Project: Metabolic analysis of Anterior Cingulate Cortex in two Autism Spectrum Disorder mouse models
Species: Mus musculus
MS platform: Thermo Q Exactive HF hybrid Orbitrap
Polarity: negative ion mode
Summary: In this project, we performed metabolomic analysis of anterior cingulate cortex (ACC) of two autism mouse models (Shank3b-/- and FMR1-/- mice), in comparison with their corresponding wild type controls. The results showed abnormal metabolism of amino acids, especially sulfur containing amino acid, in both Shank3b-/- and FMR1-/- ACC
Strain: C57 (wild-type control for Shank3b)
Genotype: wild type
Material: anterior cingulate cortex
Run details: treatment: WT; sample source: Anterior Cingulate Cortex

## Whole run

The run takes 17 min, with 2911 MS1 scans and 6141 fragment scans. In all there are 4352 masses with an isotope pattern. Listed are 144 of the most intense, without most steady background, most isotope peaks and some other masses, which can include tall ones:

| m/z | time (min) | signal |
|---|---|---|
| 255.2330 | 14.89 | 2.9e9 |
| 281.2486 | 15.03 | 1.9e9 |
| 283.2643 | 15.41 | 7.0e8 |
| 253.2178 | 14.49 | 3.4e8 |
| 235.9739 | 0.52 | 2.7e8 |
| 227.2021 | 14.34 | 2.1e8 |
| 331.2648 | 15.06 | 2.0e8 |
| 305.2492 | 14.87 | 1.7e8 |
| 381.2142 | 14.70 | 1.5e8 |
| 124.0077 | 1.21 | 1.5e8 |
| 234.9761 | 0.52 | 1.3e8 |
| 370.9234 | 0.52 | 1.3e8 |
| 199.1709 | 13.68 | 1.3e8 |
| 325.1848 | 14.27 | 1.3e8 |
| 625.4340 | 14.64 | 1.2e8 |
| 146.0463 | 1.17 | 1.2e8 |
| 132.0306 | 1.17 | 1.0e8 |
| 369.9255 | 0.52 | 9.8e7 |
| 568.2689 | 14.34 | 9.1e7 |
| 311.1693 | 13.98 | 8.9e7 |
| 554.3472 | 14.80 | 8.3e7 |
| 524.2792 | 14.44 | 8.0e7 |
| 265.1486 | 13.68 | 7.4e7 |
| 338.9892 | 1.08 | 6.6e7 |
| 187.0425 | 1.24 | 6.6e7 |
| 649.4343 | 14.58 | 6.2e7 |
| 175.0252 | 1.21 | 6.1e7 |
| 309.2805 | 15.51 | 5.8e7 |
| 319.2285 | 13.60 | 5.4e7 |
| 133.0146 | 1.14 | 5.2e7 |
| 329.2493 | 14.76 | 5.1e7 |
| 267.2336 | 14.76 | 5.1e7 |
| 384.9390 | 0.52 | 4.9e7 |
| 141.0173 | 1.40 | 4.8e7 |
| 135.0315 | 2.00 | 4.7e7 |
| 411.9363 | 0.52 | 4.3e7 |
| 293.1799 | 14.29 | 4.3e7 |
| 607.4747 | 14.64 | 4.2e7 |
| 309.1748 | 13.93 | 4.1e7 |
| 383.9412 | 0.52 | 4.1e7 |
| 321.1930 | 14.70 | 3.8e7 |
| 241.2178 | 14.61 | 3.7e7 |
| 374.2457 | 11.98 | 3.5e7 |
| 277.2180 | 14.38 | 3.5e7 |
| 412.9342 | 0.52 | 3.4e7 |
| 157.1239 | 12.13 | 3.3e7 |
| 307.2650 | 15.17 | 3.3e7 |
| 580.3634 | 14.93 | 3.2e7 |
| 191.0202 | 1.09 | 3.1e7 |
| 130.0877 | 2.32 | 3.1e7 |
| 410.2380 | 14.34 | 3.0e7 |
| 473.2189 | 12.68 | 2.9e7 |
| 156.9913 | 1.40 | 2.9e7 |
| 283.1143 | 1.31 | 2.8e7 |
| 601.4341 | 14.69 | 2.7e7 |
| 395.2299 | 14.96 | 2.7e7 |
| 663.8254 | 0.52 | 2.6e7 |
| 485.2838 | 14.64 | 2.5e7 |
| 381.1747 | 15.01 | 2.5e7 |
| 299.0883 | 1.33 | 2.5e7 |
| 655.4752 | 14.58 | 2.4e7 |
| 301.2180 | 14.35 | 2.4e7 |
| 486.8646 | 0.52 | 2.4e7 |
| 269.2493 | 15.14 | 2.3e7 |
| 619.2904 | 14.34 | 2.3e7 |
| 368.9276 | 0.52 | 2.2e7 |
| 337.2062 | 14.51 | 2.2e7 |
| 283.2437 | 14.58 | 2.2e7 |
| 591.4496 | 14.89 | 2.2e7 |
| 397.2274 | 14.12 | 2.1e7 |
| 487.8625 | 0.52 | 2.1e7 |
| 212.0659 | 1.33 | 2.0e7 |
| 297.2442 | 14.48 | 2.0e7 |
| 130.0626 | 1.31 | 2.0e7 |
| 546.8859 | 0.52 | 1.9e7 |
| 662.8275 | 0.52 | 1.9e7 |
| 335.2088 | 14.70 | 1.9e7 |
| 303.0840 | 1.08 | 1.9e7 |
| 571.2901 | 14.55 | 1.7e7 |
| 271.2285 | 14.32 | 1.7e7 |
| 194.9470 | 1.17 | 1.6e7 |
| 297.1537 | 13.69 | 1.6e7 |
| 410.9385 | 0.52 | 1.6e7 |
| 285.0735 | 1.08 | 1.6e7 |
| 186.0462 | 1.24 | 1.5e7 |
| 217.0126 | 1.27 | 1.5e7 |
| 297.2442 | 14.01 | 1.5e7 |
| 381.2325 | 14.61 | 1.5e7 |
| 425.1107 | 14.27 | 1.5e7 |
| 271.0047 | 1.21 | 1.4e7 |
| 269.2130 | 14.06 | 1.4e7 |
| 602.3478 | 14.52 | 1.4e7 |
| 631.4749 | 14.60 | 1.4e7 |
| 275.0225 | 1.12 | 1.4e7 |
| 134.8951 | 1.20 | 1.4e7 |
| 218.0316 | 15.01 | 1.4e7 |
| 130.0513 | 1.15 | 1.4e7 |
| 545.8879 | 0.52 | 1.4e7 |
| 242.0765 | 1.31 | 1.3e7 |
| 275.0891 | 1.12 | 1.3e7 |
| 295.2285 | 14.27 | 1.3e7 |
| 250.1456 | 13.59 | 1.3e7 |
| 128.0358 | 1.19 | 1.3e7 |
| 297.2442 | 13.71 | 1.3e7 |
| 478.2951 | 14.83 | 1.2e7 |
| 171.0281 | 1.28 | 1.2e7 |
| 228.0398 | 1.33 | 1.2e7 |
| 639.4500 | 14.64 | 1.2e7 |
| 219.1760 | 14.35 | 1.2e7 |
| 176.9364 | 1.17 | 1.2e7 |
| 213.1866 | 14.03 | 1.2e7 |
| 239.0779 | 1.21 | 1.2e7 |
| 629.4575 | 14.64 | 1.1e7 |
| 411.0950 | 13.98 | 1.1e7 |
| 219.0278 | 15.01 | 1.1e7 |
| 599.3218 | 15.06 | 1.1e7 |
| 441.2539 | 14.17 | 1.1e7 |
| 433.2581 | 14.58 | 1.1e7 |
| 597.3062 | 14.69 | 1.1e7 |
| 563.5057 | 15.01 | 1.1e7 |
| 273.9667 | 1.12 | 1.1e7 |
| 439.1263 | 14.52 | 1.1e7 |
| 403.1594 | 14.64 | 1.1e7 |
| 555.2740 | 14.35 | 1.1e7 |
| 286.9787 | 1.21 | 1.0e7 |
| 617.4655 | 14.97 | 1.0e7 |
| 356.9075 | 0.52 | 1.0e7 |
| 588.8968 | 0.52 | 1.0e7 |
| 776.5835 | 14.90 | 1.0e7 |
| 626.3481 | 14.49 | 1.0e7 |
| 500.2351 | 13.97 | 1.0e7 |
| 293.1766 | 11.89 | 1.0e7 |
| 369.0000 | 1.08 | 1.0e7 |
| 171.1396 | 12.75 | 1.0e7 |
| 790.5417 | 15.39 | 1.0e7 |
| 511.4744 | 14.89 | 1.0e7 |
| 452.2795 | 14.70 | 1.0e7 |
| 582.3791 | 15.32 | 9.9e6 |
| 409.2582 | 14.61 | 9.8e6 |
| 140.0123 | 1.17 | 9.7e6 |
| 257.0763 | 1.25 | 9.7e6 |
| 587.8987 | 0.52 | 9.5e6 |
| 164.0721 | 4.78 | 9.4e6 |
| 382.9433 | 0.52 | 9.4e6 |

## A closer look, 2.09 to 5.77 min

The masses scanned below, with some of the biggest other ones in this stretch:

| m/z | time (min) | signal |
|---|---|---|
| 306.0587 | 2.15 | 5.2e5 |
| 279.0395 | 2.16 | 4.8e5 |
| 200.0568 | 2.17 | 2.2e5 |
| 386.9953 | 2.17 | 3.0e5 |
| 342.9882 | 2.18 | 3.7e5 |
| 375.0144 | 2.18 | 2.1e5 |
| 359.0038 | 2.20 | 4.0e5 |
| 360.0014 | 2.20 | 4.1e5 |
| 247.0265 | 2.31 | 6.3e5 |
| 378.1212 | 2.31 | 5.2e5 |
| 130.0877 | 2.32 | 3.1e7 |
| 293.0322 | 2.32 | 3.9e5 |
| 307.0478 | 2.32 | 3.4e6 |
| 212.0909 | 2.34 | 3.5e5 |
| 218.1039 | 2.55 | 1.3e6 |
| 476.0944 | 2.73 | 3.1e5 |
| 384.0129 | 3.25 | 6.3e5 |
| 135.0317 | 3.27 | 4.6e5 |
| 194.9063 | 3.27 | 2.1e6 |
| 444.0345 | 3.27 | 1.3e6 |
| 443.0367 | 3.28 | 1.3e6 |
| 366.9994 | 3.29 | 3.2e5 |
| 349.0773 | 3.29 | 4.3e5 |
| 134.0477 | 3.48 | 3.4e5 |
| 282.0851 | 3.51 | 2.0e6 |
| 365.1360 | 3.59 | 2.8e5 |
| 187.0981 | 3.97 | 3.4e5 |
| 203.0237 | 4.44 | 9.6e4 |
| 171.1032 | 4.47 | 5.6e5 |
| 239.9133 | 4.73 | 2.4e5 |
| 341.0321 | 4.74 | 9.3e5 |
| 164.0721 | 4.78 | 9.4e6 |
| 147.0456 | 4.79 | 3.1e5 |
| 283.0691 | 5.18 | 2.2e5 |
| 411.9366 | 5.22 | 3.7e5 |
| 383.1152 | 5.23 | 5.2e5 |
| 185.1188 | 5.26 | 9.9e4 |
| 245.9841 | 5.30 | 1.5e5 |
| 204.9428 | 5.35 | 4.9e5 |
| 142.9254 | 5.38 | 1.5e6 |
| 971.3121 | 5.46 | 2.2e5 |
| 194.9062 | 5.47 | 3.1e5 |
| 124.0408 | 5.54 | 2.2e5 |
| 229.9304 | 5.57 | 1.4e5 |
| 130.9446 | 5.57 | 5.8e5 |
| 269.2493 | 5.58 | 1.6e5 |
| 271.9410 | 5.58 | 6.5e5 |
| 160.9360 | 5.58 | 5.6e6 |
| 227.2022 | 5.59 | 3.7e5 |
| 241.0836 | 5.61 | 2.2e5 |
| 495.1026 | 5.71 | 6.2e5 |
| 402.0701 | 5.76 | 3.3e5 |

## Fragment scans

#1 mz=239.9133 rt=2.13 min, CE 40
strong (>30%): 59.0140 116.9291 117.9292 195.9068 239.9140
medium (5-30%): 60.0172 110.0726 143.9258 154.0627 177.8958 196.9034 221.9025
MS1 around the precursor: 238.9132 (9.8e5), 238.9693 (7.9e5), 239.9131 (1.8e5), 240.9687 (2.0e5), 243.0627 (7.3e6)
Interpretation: Reads as inorganic or metal-containing ion.

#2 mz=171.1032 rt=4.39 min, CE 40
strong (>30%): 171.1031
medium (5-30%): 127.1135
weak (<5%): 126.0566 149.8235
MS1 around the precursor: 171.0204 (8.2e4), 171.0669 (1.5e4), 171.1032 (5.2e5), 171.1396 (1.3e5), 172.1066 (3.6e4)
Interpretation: Ion formula C9H15O3-; adduct and structure open.
Assigned peaks:
127.1135 C8H15O- (loss of CO2)
171.1031 C9H15O3- precursor

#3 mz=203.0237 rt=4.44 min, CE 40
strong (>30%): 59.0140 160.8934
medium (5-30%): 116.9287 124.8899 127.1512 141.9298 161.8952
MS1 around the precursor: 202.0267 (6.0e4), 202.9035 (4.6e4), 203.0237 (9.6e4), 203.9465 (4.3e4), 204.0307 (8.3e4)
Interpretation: Reads as inorganic or metal-containing ion. The spectrum may be mixed.

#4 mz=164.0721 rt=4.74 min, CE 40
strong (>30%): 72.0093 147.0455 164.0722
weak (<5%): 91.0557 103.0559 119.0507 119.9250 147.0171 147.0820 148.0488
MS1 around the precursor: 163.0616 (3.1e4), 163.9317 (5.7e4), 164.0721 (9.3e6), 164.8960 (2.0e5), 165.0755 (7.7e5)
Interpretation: Ion formula C9H10NO2-; adduct and structure open. Likely class: Carboxylic acids and derivatives.
Assigned peaks:
72.0093 C2H2NO2- (loss of C7H8)
147.0455 C9H7O2- (loss of NH3)
164.0722 C9H10NO2- precursor

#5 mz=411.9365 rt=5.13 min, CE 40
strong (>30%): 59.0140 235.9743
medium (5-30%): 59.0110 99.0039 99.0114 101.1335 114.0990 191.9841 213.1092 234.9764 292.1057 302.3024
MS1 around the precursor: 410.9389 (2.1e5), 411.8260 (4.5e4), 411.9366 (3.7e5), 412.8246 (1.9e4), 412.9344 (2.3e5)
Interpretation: Not annotated.

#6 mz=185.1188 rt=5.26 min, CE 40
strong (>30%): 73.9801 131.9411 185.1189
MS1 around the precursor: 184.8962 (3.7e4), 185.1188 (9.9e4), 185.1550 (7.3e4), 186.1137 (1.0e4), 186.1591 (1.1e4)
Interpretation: Ion formula C10H17O3-; adduct and structure open. This scan alone may not settle the call. The spectrum may be mixed.

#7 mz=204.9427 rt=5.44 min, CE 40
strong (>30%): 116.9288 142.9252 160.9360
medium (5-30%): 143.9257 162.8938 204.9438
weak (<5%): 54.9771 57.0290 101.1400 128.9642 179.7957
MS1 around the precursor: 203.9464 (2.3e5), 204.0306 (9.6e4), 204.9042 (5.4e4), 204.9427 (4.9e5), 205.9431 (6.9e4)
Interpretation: Reads as inorganic or metal-containing ion.

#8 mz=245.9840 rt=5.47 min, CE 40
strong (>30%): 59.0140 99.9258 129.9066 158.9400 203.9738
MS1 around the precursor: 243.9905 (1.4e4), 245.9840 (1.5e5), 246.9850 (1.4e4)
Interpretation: Reads as inorganic or metal-containing ion.

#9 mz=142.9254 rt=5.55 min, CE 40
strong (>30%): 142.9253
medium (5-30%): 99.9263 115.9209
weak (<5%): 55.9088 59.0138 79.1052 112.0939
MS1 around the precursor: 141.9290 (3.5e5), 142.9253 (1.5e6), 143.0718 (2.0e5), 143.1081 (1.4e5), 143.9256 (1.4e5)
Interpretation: Tentative composition C3BrN2-. This scan alone may not settle the call.

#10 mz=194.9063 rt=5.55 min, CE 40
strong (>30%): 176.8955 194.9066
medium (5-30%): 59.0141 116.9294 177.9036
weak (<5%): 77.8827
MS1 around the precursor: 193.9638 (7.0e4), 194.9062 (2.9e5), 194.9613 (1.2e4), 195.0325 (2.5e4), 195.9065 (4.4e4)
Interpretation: Reads as inorganic or metal-containing ion.

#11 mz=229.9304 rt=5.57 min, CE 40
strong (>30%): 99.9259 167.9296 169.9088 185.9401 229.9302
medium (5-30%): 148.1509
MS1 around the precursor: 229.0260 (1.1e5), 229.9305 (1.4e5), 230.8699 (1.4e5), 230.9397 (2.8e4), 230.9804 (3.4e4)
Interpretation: Reads as inorganic or metal-containing ion.

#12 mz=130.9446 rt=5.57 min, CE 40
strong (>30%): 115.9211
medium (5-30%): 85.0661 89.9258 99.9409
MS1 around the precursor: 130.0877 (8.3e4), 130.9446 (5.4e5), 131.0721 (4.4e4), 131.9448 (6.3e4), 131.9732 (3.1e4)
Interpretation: Reads as inorganic or metal-containing ion.

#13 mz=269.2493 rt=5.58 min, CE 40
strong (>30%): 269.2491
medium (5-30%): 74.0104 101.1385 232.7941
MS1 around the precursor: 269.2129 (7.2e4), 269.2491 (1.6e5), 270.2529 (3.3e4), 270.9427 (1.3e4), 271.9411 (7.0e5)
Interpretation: Ion formula C17H33O2-; adduct and structure open.

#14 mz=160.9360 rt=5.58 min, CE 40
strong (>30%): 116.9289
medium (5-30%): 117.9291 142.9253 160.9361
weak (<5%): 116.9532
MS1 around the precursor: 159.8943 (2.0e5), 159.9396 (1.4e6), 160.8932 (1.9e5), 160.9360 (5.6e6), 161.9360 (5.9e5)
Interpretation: Reads as inorganic or metal-containing ion.

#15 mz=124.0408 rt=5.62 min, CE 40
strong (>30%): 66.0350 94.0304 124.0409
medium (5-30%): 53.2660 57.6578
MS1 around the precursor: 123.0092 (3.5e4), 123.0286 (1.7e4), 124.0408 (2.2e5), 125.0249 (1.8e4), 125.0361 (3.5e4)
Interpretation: Likely formula C6H7NO2 ([M-H]-, ion C6H6NO2-).
Ranked candidates for C6H7NO2 [M-H]-:
5-(hydroxymethyl)-1H-pyrrole-2-carbaldehyde, O=Cc1ccc(CO)[nH]1: 0.33
4-(hydroxymethyl)-1H-pyrrole-2-carbaldehyde, O=Cc1cc(CO)c[nH]1: 0.11
3-(hydroxymethyl)-1H-pyrrole-2-carbaldehyde, O=Cc1[nH]ccc1CO: 0.03
other: 0.53
Assigned peaks:
66.0350 C4H4N- (loss of C2H2O2)
94.0304 C5H4NO- (loss of CH2O)
124.0409 C6H6NO2- precursor

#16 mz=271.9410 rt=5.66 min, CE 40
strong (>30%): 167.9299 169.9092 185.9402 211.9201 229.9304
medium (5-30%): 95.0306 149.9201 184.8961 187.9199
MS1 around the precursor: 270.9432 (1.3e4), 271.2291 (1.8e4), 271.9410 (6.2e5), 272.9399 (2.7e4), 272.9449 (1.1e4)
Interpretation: Reads as inorganic or metal-containing ion.

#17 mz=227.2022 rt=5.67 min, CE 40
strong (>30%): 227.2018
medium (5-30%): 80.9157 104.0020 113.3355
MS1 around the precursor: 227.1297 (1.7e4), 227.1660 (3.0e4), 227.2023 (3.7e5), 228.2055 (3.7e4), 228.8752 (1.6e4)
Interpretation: Ion formula C14H27O2-; adduct and structure open. This scan alone may not settle the call.

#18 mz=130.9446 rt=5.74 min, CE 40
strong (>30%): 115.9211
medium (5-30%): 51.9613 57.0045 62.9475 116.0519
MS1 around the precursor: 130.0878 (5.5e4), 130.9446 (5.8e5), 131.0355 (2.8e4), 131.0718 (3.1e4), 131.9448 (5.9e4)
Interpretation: Reads as inorganic or metal-containing ion.

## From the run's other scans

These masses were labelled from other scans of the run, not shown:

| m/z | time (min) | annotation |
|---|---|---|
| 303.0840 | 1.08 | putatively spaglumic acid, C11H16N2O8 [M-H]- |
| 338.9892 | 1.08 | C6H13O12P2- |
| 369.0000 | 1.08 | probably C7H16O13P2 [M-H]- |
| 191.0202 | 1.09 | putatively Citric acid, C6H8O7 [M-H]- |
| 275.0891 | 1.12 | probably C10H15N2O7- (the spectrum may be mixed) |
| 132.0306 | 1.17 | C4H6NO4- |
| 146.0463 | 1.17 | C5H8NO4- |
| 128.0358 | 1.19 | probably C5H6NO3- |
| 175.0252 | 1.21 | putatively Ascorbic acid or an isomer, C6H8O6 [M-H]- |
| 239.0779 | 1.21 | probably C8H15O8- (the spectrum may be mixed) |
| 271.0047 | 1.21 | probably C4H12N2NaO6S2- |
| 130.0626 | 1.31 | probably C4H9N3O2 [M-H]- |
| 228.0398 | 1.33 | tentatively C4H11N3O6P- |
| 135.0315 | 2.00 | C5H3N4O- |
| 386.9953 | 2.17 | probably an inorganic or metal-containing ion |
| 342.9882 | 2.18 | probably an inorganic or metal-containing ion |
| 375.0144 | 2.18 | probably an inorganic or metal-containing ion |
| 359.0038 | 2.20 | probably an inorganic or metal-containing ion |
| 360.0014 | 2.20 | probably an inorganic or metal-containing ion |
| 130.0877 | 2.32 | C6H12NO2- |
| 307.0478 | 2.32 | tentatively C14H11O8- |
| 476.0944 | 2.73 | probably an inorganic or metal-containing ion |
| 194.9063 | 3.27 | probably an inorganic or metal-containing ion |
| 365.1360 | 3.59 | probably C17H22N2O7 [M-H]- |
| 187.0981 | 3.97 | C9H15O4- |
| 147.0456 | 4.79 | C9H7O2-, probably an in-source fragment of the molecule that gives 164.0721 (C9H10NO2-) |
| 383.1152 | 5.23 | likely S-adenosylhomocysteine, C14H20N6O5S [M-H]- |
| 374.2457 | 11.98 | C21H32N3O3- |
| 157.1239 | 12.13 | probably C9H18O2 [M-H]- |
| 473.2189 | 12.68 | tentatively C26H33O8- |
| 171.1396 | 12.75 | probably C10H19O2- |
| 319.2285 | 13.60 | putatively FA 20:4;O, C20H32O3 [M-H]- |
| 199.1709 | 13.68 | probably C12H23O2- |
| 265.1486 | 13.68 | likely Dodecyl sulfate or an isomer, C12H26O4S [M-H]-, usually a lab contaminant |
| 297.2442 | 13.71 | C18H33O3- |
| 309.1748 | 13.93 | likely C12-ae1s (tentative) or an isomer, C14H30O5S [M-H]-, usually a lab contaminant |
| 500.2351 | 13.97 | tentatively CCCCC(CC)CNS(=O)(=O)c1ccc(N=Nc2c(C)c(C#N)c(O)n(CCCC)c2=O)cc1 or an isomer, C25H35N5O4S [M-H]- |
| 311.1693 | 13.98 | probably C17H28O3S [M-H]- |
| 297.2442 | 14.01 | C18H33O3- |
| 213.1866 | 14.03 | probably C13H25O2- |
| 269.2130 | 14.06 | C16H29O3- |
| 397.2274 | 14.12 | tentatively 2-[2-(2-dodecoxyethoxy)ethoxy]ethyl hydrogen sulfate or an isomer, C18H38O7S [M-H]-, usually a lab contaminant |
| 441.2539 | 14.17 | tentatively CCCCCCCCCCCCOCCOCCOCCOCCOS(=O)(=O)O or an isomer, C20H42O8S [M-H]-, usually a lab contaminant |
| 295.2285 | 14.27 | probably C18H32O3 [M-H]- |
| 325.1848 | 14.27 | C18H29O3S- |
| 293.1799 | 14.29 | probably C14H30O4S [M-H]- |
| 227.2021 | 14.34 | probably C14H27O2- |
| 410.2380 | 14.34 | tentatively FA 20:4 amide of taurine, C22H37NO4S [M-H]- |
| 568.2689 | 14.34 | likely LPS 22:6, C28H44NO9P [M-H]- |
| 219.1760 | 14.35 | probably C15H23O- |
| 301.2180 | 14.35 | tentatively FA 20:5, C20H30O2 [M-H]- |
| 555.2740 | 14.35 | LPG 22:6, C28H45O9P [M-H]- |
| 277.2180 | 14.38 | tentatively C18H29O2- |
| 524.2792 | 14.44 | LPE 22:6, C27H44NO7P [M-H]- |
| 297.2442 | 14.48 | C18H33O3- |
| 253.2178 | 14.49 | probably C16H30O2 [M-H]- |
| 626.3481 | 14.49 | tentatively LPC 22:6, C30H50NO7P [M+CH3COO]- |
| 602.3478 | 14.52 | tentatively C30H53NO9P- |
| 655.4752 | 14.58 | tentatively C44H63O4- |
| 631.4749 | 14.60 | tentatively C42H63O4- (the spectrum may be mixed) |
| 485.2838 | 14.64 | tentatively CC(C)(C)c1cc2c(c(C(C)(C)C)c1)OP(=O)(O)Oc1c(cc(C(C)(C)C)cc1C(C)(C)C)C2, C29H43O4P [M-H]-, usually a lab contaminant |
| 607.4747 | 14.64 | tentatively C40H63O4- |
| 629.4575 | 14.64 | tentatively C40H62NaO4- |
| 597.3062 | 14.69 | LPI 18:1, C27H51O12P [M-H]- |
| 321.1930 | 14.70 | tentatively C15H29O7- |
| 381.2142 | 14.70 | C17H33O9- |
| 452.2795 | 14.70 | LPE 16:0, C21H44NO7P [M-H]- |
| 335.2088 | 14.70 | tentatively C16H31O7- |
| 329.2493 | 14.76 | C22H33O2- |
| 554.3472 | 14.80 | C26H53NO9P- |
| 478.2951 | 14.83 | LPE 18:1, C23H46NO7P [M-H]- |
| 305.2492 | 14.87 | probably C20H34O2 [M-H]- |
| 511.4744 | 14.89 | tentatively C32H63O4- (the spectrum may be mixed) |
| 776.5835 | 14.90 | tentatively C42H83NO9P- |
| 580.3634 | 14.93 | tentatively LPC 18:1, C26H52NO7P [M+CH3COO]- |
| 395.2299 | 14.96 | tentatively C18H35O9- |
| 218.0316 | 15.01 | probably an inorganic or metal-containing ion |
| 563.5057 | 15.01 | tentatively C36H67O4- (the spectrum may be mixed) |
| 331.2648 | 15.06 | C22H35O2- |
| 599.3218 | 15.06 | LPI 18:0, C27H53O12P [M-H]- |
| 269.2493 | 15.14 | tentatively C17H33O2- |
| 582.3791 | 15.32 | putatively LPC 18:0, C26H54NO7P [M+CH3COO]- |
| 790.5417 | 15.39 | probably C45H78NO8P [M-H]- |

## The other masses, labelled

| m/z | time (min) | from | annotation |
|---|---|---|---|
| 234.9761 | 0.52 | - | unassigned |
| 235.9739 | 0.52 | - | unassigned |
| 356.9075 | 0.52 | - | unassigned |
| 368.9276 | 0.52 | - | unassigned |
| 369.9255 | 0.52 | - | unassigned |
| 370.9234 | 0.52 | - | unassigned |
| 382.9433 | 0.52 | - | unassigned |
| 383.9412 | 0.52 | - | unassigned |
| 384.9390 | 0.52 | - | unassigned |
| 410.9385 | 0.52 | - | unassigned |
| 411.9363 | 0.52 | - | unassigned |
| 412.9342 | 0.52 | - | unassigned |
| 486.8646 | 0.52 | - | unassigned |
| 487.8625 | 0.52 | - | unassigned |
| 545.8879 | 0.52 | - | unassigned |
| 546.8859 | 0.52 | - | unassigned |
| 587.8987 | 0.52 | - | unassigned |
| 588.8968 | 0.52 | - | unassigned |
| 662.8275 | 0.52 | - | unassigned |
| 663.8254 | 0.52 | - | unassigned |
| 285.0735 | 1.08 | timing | probably [M-H-H2O]- of the molecule that gives 303.0840 (putatively spaglumic acid) |
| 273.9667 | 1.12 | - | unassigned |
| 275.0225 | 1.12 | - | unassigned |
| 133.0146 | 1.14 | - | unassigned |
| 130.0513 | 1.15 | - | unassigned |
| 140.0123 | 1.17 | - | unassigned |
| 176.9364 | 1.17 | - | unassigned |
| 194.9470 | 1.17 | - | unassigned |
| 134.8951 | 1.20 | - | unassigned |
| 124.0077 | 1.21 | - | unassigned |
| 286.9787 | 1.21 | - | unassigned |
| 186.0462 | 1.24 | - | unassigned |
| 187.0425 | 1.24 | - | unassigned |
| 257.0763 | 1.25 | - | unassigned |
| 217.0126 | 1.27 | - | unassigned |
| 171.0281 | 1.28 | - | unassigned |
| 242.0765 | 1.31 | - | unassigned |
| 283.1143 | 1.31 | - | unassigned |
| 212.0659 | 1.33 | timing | probably [M-H+CH3COONa]- of the molecule that gives 130.0626 (C4H9N3O2) |
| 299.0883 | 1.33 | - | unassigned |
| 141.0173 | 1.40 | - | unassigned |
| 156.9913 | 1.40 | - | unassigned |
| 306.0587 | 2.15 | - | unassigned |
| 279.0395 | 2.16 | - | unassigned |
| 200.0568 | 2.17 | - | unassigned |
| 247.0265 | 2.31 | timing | probably [M-H]- of the molecule that gives 307.0478 (tentatively C12H8O6) |
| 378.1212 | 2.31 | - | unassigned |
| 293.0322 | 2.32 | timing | probably [M+HCOO]- of the molecule that gives 307.0478 (tentatively C12H8O6) |
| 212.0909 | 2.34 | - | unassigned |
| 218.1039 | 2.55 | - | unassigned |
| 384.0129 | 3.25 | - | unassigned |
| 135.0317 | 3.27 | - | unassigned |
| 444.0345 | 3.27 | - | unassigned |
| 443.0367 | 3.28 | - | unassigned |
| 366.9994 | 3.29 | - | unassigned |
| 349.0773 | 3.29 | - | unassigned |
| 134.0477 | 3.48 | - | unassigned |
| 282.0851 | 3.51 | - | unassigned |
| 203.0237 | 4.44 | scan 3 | probably an inorganic or metal-containing ion |
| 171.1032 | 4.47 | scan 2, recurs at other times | C9H15O3- (perhaps background, or a peak's tail) |
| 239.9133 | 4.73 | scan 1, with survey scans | probably an isotope peak of 237.9169 |
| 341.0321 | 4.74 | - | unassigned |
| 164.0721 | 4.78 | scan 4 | C9H10NO2- |
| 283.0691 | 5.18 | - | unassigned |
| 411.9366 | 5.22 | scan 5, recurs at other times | unassigned (perhaps background, or a peak's tail) |
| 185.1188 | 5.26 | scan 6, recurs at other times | probably C10H17O3- (the spectrum may be mixed) (perhaps background, or a peak's tail) |
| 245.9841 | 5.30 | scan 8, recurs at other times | probably an inorganic or metal-containing ion (perhaps background, or a peak's tail) |
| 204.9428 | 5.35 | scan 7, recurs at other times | probably an inorganic or metal-containing ion (perhaps background, or a peak's tail) |
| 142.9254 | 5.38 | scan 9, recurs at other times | tentatively C3BrN2- (perhaps background, or a peak's tail) |
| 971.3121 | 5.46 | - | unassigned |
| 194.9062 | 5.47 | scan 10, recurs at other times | probably an inorganic or metal-containing ion (perhaps background, or a peak's tail) |
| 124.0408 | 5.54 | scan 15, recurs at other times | probably C6H7NO2 [M-H]- (perhaps background, or a peak's tail) |
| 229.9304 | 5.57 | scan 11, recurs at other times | probably an inorganic or metal-containing ion (perhaps background, or a peak's tail) |
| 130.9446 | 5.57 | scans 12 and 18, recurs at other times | probably an inorganic or metal-containing ion (perhaps background, or a peak's tail) |
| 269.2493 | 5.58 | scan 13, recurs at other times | probably C17H33O2- (perhaps background, or a peak's tail) |
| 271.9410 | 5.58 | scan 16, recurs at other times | probably an inorganic or metal-containing ion (perhaps background, or a peak's tail) |
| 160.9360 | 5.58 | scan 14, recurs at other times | probably an inorganic or metal-containing ion (perhaps background, or a peak's tail) |
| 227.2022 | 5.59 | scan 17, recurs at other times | probably C14H27O2- (perhaps background, or a peak's tail) |
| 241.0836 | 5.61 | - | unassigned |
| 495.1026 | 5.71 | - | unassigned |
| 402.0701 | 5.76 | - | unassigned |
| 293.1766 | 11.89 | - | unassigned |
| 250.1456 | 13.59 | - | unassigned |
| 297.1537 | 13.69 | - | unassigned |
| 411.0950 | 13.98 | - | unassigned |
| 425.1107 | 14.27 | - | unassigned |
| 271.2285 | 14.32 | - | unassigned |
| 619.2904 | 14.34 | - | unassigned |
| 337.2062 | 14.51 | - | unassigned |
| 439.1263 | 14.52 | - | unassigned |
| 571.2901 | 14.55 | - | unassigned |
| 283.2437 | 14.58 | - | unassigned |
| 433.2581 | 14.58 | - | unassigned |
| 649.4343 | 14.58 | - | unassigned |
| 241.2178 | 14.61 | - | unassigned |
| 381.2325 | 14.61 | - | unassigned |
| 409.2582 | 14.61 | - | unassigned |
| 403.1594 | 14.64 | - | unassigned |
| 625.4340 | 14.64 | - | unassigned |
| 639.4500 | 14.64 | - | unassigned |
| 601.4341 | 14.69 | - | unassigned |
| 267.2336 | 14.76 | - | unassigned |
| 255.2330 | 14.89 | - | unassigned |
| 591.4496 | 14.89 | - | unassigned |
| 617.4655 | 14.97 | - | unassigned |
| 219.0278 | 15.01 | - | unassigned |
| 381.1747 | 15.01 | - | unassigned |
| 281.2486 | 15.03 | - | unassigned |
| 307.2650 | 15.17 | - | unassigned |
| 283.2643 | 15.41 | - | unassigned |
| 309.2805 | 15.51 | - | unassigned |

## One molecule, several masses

- At 1.08 min, 2 masses probably come from one molecule, putatively spaglumic acid (C11H16N2O8): 303.0840 [M-H]- and 285.0735 [M-H-H2O]-.
- At 1.31 min, 2 masses probably come from one molecule, C4H9N3O2: 130.0626 [M-H]- and 212.0659 [M-H+CH3COONa]-.
- At 2.32 min, 3 masses probably come from one molecule, C12H8O6: 307.0478 [M+CH3COO]-, 247.0265 [M-H]- and 293.0322 [M+HCOO]-.